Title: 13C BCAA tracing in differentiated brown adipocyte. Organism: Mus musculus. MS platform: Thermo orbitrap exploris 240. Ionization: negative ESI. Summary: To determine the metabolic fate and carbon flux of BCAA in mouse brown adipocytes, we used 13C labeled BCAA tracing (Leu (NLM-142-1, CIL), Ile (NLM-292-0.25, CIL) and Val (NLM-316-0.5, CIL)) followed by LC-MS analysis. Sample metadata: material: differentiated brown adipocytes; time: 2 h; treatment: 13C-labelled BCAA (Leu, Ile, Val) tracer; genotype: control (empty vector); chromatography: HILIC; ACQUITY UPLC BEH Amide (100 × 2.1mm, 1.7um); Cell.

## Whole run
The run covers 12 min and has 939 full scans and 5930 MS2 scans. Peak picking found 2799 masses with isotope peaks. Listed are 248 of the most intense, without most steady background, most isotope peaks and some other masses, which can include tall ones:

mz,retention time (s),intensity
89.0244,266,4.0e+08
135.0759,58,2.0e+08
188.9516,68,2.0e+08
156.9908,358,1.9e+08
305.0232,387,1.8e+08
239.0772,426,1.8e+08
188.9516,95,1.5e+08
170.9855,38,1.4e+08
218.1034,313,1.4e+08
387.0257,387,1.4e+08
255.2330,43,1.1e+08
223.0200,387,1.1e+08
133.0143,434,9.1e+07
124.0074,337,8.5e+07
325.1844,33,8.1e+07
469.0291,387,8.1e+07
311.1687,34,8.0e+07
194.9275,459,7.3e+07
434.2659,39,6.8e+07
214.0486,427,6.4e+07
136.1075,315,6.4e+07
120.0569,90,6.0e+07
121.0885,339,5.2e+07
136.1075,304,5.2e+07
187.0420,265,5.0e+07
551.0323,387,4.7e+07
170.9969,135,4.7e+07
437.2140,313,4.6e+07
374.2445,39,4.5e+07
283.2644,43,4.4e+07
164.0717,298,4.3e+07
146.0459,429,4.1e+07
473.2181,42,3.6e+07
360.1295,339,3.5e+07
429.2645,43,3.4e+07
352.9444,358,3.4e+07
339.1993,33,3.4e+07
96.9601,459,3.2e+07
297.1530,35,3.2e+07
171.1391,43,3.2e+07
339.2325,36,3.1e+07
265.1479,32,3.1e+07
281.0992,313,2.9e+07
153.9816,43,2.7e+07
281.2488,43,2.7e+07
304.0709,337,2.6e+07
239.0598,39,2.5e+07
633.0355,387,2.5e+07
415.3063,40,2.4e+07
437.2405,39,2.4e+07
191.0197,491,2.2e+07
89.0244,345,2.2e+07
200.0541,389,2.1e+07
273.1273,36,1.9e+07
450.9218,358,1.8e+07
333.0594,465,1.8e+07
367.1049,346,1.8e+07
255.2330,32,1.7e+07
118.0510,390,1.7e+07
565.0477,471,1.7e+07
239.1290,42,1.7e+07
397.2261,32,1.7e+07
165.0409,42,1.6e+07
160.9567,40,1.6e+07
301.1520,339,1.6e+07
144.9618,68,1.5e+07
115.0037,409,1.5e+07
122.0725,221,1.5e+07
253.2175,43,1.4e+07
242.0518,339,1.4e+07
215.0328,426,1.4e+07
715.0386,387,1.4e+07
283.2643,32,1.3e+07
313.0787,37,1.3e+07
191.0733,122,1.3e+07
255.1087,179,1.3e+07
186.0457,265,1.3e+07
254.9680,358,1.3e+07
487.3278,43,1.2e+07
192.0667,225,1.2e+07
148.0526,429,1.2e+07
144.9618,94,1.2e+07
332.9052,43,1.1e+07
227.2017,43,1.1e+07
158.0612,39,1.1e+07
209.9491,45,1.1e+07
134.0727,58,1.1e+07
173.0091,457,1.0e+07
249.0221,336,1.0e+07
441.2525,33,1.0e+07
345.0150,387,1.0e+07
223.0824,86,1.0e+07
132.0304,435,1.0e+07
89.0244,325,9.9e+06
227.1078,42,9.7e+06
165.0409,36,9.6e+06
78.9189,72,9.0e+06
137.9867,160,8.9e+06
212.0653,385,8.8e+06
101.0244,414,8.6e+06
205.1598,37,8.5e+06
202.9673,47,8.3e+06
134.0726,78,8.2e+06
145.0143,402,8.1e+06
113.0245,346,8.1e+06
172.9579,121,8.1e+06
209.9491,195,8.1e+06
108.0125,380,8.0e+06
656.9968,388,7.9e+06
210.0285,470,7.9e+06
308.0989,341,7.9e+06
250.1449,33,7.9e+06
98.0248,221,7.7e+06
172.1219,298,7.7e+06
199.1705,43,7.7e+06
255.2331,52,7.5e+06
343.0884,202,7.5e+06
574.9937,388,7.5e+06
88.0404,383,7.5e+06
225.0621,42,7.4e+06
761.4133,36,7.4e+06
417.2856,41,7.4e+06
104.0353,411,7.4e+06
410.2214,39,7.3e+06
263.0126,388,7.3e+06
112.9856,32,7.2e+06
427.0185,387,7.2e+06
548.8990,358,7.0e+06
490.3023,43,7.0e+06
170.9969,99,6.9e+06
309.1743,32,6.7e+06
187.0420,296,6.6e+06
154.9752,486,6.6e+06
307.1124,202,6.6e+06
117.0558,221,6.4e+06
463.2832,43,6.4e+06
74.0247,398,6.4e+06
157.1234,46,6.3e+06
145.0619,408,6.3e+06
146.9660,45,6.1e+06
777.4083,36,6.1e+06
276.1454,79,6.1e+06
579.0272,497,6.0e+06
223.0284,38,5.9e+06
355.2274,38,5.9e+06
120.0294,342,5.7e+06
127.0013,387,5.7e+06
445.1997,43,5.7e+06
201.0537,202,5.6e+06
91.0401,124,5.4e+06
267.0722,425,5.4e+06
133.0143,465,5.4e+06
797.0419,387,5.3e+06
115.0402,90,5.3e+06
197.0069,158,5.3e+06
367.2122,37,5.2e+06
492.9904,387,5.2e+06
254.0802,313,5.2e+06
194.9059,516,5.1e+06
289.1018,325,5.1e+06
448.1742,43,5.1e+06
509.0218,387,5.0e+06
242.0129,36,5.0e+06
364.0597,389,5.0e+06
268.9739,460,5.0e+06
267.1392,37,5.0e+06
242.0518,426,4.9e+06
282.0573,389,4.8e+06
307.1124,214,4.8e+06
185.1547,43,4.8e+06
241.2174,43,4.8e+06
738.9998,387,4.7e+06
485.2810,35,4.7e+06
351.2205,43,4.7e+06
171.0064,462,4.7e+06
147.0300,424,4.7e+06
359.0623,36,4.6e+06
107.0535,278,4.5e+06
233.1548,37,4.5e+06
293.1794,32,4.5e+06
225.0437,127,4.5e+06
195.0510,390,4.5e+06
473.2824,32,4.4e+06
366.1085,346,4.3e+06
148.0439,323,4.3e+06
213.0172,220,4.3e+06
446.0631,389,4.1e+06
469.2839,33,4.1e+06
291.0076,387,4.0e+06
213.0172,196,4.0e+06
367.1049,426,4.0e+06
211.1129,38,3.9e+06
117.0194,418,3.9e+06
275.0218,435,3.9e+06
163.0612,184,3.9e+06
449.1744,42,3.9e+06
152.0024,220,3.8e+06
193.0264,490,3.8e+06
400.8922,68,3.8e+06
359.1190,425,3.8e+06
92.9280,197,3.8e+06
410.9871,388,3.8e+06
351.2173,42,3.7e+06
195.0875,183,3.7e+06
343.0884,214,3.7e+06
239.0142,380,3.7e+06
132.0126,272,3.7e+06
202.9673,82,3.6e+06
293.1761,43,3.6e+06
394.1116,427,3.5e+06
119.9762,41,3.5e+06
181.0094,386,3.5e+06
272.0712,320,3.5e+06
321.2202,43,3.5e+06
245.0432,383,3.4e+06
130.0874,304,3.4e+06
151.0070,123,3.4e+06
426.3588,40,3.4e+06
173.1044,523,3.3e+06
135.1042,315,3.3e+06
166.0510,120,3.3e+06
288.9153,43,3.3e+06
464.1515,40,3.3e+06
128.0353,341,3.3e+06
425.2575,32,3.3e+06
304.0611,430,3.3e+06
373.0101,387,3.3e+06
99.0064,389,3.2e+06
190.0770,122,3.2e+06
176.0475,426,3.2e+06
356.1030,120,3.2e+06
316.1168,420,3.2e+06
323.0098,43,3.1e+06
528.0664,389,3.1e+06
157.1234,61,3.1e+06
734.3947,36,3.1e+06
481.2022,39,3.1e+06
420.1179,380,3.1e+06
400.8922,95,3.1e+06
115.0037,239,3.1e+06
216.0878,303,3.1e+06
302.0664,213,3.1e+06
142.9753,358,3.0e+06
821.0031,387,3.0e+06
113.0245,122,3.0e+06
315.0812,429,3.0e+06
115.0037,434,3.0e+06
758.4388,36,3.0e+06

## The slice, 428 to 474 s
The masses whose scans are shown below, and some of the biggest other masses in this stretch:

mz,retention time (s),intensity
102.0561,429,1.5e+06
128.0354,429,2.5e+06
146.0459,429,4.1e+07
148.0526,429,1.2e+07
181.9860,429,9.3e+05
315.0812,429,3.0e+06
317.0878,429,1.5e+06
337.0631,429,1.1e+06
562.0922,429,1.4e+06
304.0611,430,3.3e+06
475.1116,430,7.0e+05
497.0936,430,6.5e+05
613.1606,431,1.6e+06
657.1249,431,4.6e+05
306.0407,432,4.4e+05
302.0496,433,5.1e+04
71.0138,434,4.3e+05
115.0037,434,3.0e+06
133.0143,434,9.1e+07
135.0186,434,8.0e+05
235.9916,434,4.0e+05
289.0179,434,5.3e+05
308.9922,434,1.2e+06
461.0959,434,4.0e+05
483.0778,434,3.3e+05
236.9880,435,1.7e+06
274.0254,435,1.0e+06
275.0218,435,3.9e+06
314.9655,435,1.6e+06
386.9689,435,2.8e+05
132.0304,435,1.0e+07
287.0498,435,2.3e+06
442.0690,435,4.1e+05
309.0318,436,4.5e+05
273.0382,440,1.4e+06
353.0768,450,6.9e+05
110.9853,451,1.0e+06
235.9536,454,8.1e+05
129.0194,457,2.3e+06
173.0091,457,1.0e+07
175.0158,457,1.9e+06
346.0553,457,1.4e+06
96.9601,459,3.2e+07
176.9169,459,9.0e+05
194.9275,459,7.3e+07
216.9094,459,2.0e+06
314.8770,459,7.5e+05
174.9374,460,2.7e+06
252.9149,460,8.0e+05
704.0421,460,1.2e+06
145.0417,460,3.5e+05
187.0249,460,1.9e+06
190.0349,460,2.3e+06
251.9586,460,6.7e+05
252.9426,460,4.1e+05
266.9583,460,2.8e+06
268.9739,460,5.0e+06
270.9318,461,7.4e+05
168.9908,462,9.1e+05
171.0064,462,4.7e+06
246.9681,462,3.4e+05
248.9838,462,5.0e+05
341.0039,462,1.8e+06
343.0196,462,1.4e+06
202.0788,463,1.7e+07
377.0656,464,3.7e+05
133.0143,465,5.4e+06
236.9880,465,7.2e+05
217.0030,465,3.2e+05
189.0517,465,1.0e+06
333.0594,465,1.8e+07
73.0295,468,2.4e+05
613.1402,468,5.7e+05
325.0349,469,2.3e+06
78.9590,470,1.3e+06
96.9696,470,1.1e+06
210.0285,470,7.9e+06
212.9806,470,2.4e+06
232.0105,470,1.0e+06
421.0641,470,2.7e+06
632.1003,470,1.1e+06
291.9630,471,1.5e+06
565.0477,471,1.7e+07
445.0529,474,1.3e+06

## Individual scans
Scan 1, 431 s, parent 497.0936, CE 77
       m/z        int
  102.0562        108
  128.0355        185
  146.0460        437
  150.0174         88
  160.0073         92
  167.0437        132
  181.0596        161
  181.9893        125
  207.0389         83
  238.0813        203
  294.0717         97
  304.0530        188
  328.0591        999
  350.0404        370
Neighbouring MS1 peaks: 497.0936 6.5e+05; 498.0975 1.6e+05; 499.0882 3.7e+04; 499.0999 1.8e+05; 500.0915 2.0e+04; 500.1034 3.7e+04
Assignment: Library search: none. No confident formula. Low-mass fragments fit 146.0460 C5H8NO4-, 128.0355 C5H6NO3-, 102.0562 C4H8NO2-.

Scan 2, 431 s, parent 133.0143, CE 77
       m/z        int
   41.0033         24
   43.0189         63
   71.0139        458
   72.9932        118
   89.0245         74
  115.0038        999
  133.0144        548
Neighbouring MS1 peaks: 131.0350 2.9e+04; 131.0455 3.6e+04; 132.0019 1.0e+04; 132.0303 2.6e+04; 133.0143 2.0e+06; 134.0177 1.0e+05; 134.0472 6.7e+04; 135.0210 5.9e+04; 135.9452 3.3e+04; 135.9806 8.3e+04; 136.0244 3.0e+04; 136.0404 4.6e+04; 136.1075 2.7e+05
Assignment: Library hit: Malic acid; C4H6O5; [M-H]-; C(=O)(O)C(O)CC(=O)O.
Peak formulas, by exact mass:
- 41.0033 C2HO- (loss of C2H4O4)
- 43.0189 C2H3O- (loss of C2H2O4)
- 71.0139 C3H3O2- (loss of CH2O3)
- 72.9932 C2HO3- (loss of C2H4O2)
- 89.0245 C3H5O3- (loss of CO2)
- 115.0038 C4H3O4- (loss of H2O)
- 133.0144 C4H5O5- precursor

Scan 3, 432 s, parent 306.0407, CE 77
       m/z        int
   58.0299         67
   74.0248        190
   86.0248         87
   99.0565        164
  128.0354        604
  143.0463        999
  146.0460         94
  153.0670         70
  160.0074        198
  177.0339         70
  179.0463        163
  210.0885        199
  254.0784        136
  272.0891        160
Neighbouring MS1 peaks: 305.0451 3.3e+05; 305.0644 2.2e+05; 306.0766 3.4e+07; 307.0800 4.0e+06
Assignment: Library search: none. Ranked ion formulas (unconfirmed): C9H12N3O7S- 0.12. Low-mass fragments fit 153.0670 C7H9N2O2-, 146.0460 C5H8NO4-, 143.0463 C5H7N2O3-, 128.0354 C5H6NO3-, 99.0565 C4H7N2O-, 86.0248 C3H4NO2-, 74.0248 C2H4NO2-, 58.0299 C2H4NO-. Often a marker: 74.0248 (glycinate); isomers are possible. The spectrum may be mixed.

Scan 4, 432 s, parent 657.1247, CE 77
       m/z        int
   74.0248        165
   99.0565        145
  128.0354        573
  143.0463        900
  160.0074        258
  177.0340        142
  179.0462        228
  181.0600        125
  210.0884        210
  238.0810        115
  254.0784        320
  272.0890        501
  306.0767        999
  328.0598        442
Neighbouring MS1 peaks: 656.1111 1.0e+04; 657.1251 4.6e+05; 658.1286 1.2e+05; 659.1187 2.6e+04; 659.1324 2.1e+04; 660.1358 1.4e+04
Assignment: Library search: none. No confident formula. Low-mass fragments fit 143.0463 C5H7N2O3-, 128.0354 C5H6NO3-, 99.0565 C4H7N2O-, 74.0248 C2H4NO2-. Often a marker: 74.0248 (glycinate); isomers are possible.

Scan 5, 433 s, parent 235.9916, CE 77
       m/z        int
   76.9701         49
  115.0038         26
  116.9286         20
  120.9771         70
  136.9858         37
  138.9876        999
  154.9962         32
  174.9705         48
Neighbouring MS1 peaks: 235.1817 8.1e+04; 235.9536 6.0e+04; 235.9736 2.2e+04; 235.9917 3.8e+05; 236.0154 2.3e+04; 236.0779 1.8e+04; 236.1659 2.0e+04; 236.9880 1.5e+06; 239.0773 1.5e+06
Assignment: Reads as inorganic or metal-containing ion. (p = 0.80)

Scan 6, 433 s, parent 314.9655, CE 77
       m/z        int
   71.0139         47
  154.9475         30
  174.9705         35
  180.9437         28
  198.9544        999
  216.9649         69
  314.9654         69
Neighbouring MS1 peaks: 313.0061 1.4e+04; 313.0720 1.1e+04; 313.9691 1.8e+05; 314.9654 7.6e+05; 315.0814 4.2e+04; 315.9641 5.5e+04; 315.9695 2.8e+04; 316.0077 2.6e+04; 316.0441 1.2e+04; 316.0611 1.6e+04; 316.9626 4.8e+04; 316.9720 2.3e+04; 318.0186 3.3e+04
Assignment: Reads as inorganic or metal-containing ion. (p = 0.80)

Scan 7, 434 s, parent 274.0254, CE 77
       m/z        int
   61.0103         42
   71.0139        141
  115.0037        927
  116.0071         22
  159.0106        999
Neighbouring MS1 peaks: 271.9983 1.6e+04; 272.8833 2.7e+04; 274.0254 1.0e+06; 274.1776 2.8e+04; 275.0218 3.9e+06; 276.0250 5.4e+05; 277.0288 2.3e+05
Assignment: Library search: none. No confident formula. Low-mass fragments fit 115.0037 C4H3O4-, 71.0139 C3H3O2-.

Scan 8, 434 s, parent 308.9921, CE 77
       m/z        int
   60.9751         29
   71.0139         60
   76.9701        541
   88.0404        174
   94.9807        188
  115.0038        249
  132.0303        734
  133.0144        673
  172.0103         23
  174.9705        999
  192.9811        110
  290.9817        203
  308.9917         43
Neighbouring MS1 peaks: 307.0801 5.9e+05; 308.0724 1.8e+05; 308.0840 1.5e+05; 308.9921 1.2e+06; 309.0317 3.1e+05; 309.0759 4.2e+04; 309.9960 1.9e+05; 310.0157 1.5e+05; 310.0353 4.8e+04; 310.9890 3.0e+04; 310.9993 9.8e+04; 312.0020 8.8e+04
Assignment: Tentative composition C9H9O10S-. (p = 0.51).
Peak formulas, by exact mass:
- 71.0139 C3H3O2-
- 76.9701 CHO2S-
- 94.9807 CH3O3S-
- 115.0038 C4H3O4-
- 133.0144 C4H5O5-
- 174.9705 C5H3O5S-
- 192.9811 C5H5O6S-
- 290.9817 C9H7O9S- (loss of H2O)
- 308.9917 C9H9O10S- precursor

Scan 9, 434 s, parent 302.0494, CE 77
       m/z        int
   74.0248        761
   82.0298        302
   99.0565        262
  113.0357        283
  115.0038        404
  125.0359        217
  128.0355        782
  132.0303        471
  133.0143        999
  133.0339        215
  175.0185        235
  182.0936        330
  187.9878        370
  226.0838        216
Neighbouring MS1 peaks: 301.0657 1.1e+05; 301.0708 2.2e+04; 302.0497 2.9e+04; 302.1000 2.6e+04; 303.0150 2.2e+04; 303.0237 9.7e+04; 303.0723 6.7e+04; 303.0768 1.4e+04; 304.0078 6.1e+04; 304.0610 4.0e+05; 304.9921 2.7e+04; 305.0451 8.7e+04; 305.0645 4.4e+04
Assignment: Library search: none. No confident formula. Low-mass fragments fit 128.0355 C5H6NO3-, 125.0359 C5H5N2O2-, 115.0038 C4H3O4-, 113.0357 C4H5N2O2-, 99.0565 C4H7N2O-, 82.0298 C4H4NO-, 74.0248 C2H4NO2-. Often a marker: 74.0248 (glycinate); isomers are possible.

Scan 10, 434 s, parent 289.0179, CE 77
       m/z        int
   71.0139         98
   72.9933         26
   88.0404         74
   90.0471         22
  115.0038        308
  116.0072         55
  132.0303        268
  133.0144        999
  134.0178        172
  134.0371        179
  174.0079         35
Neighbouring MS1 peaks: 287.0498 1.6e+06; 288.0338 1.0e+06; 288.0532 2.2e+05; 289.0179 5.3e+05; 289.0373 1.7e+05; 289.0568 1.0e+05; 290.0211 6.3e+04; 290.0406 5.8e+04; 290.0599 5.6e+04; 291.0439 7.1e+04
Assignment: Comes out with scan 2, and the two masses fit one molecule, C4H6O5, as [M-H]- there and [2M+Na-2H]- here. From this scan alone: Tentative composition C10H9O10-. (p = 0.56).
Peak formulas, by exact mass:
- 71.0139 C3H3O2-
- 115.0038 C4H3O4-
- 133.0144 C4H5O5-
Ranked candidates for C10H10O10 [M-H]-:
- 0.09 O=CCC1(O)CC(=O)OC(C(=O)O)CC(=O)OOC1=O
- 0.04 1,4,7,10,13-pentaoxacyclopentadecane-2,5,8,11,14-pentone, O=C1COC(=O)COC(=O)COC(=O)COC(=O)CO1
- 0.87 something else

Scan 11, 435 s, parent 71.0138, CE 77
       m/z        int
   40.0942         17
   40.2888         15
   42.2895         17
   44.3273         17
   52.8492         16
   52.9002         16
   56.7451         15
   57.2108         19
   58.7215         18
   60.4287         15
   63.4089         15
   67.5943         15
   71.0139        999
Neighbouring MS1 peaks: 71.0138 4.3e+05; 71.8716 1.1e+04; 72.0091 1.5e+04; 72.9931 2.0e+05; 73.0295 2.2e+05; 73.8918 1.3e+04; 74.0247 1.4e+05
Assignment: Composition C3H3O2-; not identified further. This scan alone may not settle the call.

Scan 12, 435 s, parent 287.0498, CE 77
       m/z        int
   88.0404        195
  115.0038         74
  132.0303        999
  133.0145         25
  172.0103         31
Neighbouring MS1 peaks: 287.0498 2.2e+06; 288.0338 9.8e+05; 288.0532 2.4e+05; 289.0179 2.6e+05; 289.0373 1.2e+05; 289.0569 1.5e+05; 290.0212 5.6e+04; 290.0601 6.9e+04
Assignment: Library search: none. No confident formula. Low-mass fragments fit 115.0038 C4H3O4-, 88.0404 C3H6NO2-.

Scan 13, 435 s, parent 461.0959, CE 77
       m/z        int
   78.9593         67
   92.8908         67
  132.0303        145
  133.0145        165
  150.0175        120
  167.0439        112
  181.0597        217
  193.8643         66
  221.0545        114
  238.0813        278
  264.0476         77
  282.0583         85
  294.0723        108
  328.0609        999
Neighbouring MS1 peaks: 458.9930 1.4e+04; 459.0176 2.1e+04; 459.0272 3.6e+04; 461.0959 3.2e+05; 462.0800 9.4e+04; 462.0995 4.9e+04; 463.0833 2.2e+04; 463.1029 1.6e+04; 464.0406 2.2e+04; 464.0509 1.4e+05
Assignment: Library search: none. No confident formula.

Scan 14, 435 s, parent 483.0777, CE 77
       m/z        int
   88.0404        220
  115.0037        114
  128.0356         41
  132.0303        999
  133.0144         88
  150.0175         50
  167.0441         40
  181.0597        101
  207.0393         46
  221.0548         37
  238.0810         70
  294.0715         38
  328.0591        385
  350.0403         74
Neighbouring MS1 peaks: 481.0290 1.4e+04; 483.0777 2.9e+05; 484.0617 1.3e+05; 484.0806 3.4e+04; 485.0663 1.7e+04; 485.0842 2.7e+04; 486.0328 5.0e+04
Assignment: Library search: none. No confident formula. Low-mass fragments fit 115.0037 C4H3O4-, 88.0404 C3H6NO2-.

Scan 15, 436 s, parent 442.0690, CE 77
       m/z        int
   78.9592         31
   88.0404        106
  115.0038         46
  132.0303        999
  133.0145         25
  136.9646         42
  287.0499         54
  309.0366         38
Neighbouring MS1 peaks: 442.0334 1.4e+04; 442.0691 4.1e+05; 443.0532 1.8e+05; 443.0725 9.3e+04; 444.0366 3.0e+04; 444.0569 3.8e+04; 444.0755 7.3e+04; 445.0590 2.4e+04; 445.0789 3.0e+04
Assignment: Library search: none. Ranked ion formulas (unconfirmed): C13H21N3O10PS- 0.15. Low-mass fragments fit 88.0404 C3H6NO2-.

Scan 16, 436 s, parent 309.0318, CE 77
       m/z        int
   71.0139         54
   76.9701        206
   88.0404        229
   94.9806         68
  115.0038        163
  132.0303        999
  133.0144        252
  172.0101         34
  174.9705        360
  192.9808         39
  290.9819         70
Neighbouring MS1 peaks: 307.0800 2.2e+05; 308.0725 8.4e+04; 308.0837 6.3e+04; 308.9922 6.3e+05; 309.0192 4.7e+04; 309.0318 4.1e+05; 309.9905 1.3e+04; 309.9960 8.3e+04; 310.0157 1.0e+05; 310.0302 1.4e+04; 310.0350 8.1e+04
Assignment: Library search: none. No confident formula. Low-mass fragments fit 88.0404 C3H6NO2-, 71.0139 C3H3O2-. The spectrum may be mixed.

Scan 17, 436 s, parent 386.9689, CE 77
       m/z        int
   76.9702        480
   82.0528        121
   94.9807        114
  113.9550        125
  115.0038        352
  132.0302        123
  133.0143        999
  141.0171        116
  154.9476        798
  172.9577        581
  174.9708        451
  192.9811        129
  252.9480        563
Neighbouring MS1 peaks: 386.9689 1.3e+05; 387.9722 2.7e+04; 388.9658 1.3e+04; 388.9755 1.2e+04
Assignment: Reads as inorganic or metal-containing ion. (p = 0.80)

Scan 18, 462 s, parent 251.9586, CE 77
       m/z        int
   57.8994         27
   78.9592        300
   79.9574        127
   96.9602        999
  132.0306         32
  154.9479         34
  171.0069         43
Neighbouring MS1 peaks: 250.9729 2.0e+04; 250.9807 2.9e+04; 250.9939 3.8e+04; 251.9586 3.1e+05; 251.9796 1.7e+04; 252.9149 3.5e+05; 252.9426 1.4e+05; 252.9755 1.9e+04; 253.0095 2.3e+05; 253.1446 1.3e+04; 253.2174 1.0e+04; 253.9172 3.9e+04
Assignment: Reads as inorganic or metal-containing ion. (p = 0.80)

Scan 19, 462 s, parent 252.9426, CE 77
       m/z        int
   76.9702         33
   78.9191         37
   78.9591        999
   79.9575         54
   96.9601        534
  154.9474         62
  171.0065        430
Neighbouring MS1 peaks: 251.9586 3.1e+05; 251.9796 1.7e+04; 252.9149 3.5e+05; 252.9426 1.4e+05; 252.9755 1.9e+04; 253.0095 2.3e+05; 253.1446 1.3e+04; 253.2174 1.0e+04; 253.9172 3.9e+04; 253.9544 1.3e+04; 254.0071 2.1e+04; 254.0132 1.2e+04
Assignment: Reads as inorganic or metal-containing ion. (p = 0.80) The spectrum may be mixed.

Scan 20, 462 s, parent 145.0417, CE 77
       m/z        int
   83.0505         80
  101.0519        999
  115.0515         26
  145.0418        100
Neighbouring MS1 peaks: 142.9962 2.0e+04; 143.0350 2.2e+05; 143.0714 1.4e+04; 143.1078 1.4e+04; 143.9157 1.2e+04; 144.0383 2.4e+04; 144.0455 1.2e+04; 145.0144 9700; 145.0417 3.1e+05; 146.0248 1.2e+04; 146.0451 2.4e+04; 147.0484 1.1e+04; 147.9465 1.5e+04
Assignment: Tentative composition C6H7O4-. The selected precursor is its M+2 isotope peak.

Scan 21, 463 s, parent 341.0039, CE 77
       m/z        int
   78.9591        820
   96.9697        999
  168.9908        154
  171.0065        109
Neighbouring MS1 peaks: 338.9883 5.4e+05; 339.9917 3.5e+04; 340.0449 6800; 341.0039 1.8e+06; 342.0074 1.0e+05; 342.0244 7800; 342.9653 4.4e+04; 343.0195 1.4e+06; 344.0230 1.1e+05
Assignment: Ion C6H15O12P2-, likely [M-H]- of C6H16O12P2; structure open. (p = 0.87).
Peak formulas, by exact mass:
- 78.9591 O3P-
- 96.9697 H2O4P-
- 168.9908 C3H6O6P-
- 171.0065 C3H8O6P-
Ranked candidates for C6H16O12P2 [M-H]-:
- 0.14 1,6-di-o-phosphono-mannitol, O=P(O)(O)OCC(O)C(O)C(O)C(O)COP(=O)(O)O
- 0.07 O=P(O)(O)OCC(O)C(O)C(O)C(O)C(O)P(=O)(O)O (in silico)
- 0.03 O=P(O)(O)OCC(O)C(O)C(O)(CO)COP(=O)(O)O (in silico)
- 0.76 something else

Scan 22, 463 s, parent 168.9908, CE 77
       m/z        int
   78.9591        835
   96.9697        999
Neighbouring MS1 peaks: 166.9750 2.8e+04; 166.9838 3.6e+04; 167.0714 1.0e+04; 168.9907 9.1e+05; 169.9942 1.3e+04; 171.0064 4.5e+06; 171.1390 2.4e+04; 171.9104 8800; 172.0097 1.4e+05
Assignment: Comes out with scan 21, whose fragments include this mass, so it may be a piece broken off in the ion source. Going by this scan only: Tentatively Glyceraldehyde 3-phosphate, O=CC(O)COP(=O)(O)O (C3H7O6P, [M-H]-). (p = 0.61).
Peak formulas, by exact mass:
- 78.9591 O3P- (loss of C3H6O3)
- 96.9697 H2O4P- (loss of C3H4O2)
Ranked candidates for C3H7O6P [M-H]-:
- 0.61 Glyceraldehyde 3-phosphate, O=CC(O)COP(=O)(O)O
- 0.39 something else

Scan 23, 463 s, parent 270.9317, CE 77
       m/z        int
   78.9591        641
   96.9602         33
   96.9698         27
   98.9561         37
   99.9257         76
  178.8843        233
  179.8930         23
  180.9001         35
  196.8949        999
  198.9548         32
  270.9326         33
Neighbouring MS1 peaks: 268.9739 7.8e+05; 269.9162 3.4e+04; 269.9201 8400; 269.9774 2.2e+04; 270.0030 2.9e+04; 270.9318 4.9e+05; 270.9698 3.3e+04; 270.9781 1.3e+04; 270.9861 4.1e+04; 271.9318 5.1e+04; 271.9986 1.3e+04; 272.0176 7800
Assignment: Reads as inorganic or metal-containing ion. (p = 0.80)

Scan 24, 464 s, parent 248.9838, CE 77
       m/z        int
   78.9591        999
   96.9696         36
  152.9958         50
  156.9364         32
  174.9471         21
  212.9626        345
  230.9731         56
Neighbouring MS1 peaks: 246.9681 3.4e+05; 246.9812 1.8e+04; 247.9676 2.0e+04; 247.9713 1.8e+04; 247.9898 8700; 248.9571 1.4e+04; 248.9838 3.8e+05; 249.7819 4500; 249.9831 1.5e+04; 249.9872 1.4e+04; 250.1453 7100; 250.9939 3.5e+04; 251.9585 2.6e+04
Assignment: Reads as inorganic or metal-containing ion. (p = 0.80)

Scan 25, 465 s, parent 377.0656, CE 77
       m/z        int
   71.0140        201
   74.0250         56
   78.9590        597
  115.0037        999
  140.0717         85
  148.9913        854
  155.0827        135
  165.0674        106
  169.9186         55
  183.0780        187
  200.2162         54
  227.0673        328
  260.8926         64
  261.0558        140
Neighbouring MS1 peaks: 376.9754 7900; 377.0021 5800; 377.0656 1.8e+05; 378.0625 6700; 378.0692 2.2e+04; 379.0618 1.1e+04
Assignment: Tentative composition C13H17N2O9S-. (p = 0.51).
Peak formulas, by exact mass:
- 71.0140 C3H3O2-
- 74.0250 C2H4NO2-
- 115.0037 C4H3O4-
- 140.0717 C7H10NO2-
- 148.9913 C4H5O4S-
- 155.0827 C7H11N2O2-
- 165.0674 C8H9N2O2-
- 183.0780 C8H11N2O3-
- 227.0673 C9H11N2O5-
- 261.0558 C9H13N2O5S-

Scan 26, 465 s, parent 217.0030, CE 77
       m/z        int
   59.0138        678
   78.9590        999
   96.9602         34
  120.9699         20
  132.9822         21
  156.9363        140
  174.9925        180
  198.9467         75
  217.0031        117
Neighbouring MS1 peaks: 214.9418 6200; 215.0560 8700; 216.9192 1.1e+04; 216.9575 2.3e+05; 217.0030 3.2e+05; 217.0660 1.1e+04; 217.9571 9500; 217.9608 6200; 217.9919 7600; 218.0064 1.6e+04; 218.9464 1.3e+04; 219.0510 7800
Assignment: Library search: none. Ranked ion formulas (unconfirmed): C4H11O6P2- 0.39. Losses from the precursor: C2H2O to 174.9925. Low-mass fragments fit 59.0138 C2H3O2-.

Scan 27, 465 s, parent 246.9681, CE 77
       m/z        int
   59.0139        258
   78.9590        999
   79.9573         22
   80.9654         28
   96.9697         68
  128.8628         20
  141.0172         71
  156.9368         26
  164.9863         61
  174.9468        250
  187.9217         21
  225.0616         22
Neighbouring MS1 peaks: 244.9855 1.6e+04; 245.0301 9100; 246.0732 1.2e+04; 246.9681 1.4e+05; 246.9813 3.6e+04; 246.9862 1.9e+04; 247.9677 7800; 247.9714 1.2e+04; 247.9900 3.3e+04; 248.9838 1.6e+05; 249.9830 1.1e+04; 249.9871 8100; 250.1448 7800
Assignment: Reads as inorganic or metal-containing ion. (p = 0.80)

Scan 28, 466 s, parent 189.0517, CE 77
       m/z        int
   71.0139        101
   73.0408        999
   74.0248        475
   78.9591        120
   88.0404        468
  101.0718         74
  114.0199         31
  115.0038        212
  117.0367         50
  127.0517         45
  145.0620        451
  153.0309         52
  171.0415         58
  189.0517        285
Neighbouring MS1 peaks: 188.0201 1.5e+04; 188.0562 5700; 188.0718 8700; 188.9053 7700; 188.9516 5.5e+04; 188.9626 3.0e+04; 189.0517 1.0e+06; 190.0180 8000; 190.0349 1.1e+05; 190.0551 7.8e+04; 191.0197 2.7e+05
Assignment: [M-H]- of C6H10N2O5; probably Glycyl-dl-aspartic acid, NCC(=O)NC(CC(=O)O)C(=O)O or a near isomer. (p = 0.74).
Peak formulas, by exact mass:
- 71.0139 C3H3O2-
- 73.0408 C2H5N2O-
- 74.0248 C2H4NO2-
- 88.0404 C3H6NO2-
- 101.0718 C4H9N2O- (loss of C2O4)
- 115.0038 C4H3O4- (loss of C2H6N2O)
- 127.0517 C5H7N2O2- (loss of CH2O3)
- 145.0620 C5H9N2O3- (loss of CO2)
- 153.0309 C6H5N2O3- (loss of 2 H2O)
- 171.0415 C6H7N2O4- (loss of H2O)
- 189.0517 C6H9N2O5- precursor

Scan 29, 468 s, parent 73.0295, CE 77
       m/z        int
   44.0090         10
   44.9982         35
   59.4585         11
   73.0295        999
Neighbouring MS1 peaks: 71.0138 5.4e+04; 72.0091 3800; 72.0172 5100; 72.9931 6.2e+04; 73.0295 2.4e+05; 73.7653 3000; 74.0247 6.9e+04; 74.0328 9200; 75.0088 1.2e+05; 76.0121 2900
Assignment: Composition C3H5O2-; not identified further. This scan alone may not settle the call. (p = 0.98).
Peak formulas, by exact mass:
- 44.9982 CHO2- (loss of C2H4)
- 73.0295 C3H5O2- precursor
Ranked candidates for C3H6O2 [M-H]-:
- 0.09 propionate, CCC(=O)O
- 0.04 Hydroxyacetone, CC(=O)CO
- 0.87 something else

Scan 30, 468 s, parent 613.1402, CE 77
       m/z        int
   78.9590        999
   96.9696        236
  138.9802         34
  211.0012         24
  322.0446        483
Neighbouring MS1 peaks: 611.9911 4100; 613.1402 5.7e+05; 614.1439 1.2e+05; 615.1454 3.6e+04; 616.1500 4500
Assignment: Likely CMP-N-acetyl-beta-neuraminate, CC(=O)NC1C(O)CC(OP(=O)(O)OCC2OC(n3ccc(N)nc3=O)C(O)C2O)(C(=O)O)OC1C(O)C(O)CO (C20H31N4O16P, [M-H]-). (p = 0.76).
Peak formulas, by exact mass:
- 78.9590 O3P- metaphosphate
- 96.9696 H2O4P- dihydrogen phosphate
- 322.0446 C9H13N3O8P- (piece *OP(=O)(O)OCC1OC(n2ccc(N)nc2=O)C(O)C1O)
Ranked candidates for C20H31N4O16P [M-H]-:
- 0.76 CMP-N-acetyl-beta-neuraminate, CC(=O)NC1C(O)CC(OP(=O)(O)OCC2OC(n3ccc(N)nc3=O)C(O)C2O)(C(=O)O)OC1C(O)C(O)CO
- 0.24 something else

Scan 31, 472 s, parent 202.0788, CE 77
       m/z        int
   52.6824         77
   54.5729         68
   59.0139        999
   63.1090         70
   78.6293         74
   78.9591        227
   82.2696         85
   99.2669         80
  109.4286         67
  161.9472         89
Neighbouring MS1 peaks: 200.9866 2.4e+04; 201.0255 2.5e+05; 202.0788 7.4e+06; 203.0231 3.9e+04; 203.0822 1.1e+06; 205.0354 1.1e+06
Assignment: Tentative composition C12H13NP-. May be an in-source fragment. Some main peaks are unassigned, so the spectrum may be mixed.

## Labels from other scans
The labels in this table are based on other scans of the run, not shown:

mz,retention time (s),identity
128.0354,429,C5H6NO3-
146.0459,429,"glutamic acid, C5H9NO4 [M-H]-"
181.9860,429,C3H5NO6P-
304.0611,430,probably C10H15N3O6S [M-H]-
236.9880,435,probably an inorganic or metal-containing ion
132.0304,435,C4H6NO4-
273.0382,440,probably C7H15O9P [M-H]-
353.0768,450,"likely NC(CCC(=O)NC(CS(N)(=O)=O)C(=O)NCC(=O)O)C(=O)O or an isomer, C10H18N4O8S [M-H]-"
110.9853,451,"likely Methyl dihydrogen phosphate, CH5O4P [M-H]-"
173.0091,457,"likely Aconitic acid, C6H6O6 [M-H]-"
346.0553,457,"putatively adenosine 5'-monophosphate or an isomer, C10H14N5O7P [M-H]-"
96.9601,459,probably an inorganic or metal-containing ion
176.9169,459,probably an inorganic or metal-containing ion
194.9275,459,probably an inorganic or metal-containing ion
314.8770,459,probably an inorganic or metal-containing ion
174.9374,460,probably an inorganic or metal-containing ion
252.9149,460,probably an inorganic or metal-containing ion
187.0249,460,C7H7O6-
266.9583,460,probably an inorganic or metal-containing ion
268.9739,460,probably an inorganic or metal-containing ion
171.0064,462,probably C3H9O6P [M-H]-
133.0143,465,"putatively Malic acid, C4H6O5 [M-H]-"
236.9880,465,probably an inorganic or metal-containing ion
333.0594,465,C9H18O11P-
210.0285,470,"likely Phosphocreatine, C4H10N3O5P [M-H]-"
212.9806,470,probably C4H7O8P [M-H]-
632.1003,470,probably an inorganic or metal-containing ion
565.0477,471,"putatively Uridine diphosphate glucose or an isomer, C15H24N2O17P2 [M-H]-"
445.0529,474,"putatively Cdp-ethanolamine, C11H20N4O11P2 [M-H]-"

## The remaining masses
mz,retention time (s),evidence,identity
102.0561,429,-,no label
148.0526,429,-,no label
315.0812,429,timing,probably [2M+Na-2H]- of the molecule that gives 146.0459 (glutamic acid)
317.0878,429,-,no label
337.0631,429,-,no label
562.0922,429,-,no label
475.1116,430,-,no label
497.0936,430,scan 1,no label
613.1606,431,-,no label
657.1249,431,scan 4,no label
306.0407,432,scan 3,no label
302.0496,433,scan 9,no label
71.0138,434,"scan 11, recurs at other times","probably C3H3O2- (perhaps background, or a peak's tail)"
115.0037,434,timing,probably [M-H-H2O]- of the molecule that gives 133.0143 (putatively Malic acid)
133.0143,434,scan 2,"putatively Malic acid, C4H6O5 [M-H]-"
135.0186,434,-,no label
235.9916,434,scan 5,probably an inorganic or metal-containing ion
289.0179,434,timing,probably [2M+Na-2H]- of the molecule that gives 133.0143 (putatively Malic acid)
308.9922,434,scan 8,tentatively C9H9O10S-
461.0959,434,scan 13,no label
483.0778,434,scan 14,no label
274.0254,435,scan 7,no label
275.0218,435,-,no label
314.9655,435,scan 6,probably an inorganic or metal-containing ion
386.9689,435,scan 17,probably an inorganic or metal-containing ion
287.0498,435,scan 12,no label
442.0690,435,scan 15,no label
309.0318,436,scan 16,no label
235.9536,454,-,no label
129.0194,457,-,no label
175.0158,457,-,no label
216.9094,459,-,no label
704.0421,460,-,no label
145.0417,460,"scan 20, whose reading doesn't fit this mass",no label
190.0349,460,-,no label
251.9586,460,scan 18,probably an inorganic or metal-containing ion
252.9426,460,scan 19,probably an inorganic or metal-containing ion
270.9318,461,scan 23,probably an inorganic or metal-containing ion
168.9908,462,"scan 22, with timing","tentatively Glyceraldehyde 3-phosphate, C3H7O6P [M-H]-, though it may just be [M+Cl]- of the molecule that gives 133.0143 (putatively Malic acid)"
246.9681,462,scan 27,probably an inorganic or metal-containing ion
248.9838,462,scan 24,probably an inorganic or metal-containing ion
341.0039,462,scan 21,probably C6H16O12P2 [M-H]-
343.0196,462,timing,probably [2M-H]- of the molecule that gives 171.0064 (C3H9O6P)
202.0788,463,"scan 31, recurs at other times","tentatively C12H13NP- (the spectrum may be mixed) (perhaps background, or a peak's tail)"
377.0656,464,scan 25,tentatively C13H17N2O9S-
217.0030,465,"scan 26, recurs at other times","no label (perhaps background, or a peak's tail)"
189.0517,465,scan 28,"likely Glycyl-dl-aspartic acid or an isomer, C6H10N2O5 [M-H]-"
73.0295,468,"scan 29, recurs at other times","probably C3H5O2- (perhaps background, or a peak's tail)"
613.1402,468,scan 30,"likely CMP-N-acetyl-beta-neuraminate, C20H31N4O16P [M-H]-"
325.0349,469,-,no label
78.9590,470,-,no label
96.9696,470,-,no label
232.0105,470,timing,probably [M+Na-2H]- of the molecule that gives 210.0285 (likely Phosphocreatine)
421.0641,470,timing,probably [2M-H]- of the molecule that gives 210.0285 (likely Phosphocreatine)
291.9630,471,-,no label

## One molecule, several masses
- At 429 s, 2 masses probably come from one molecule, glutamic acid (C5H9NO4): 146.0459 [M-H]- and 315.0812 [2M+Na-2H]-.
- At 434 s, 3 masses probably come from one molecule, putatively Malic acid (C4H6O5): 133.0143 [M-H]-, 115.0037 [M-H-H2O]- and 289.0179 [2M+Na-2H]-.
- At 462 s, 2 masses probably come from one molecule, C3H9O6P: 171.0064 [M-H]- and 343.0196 [2M-H]-.
- At 470 s, 3 masses probably come from one molecule, likely Phosphocreatine (C4H10N3O5P): 210.0285 [M-H]-, 232.0105 [M+Na-2H]- and 421.0641 [2M-H]-.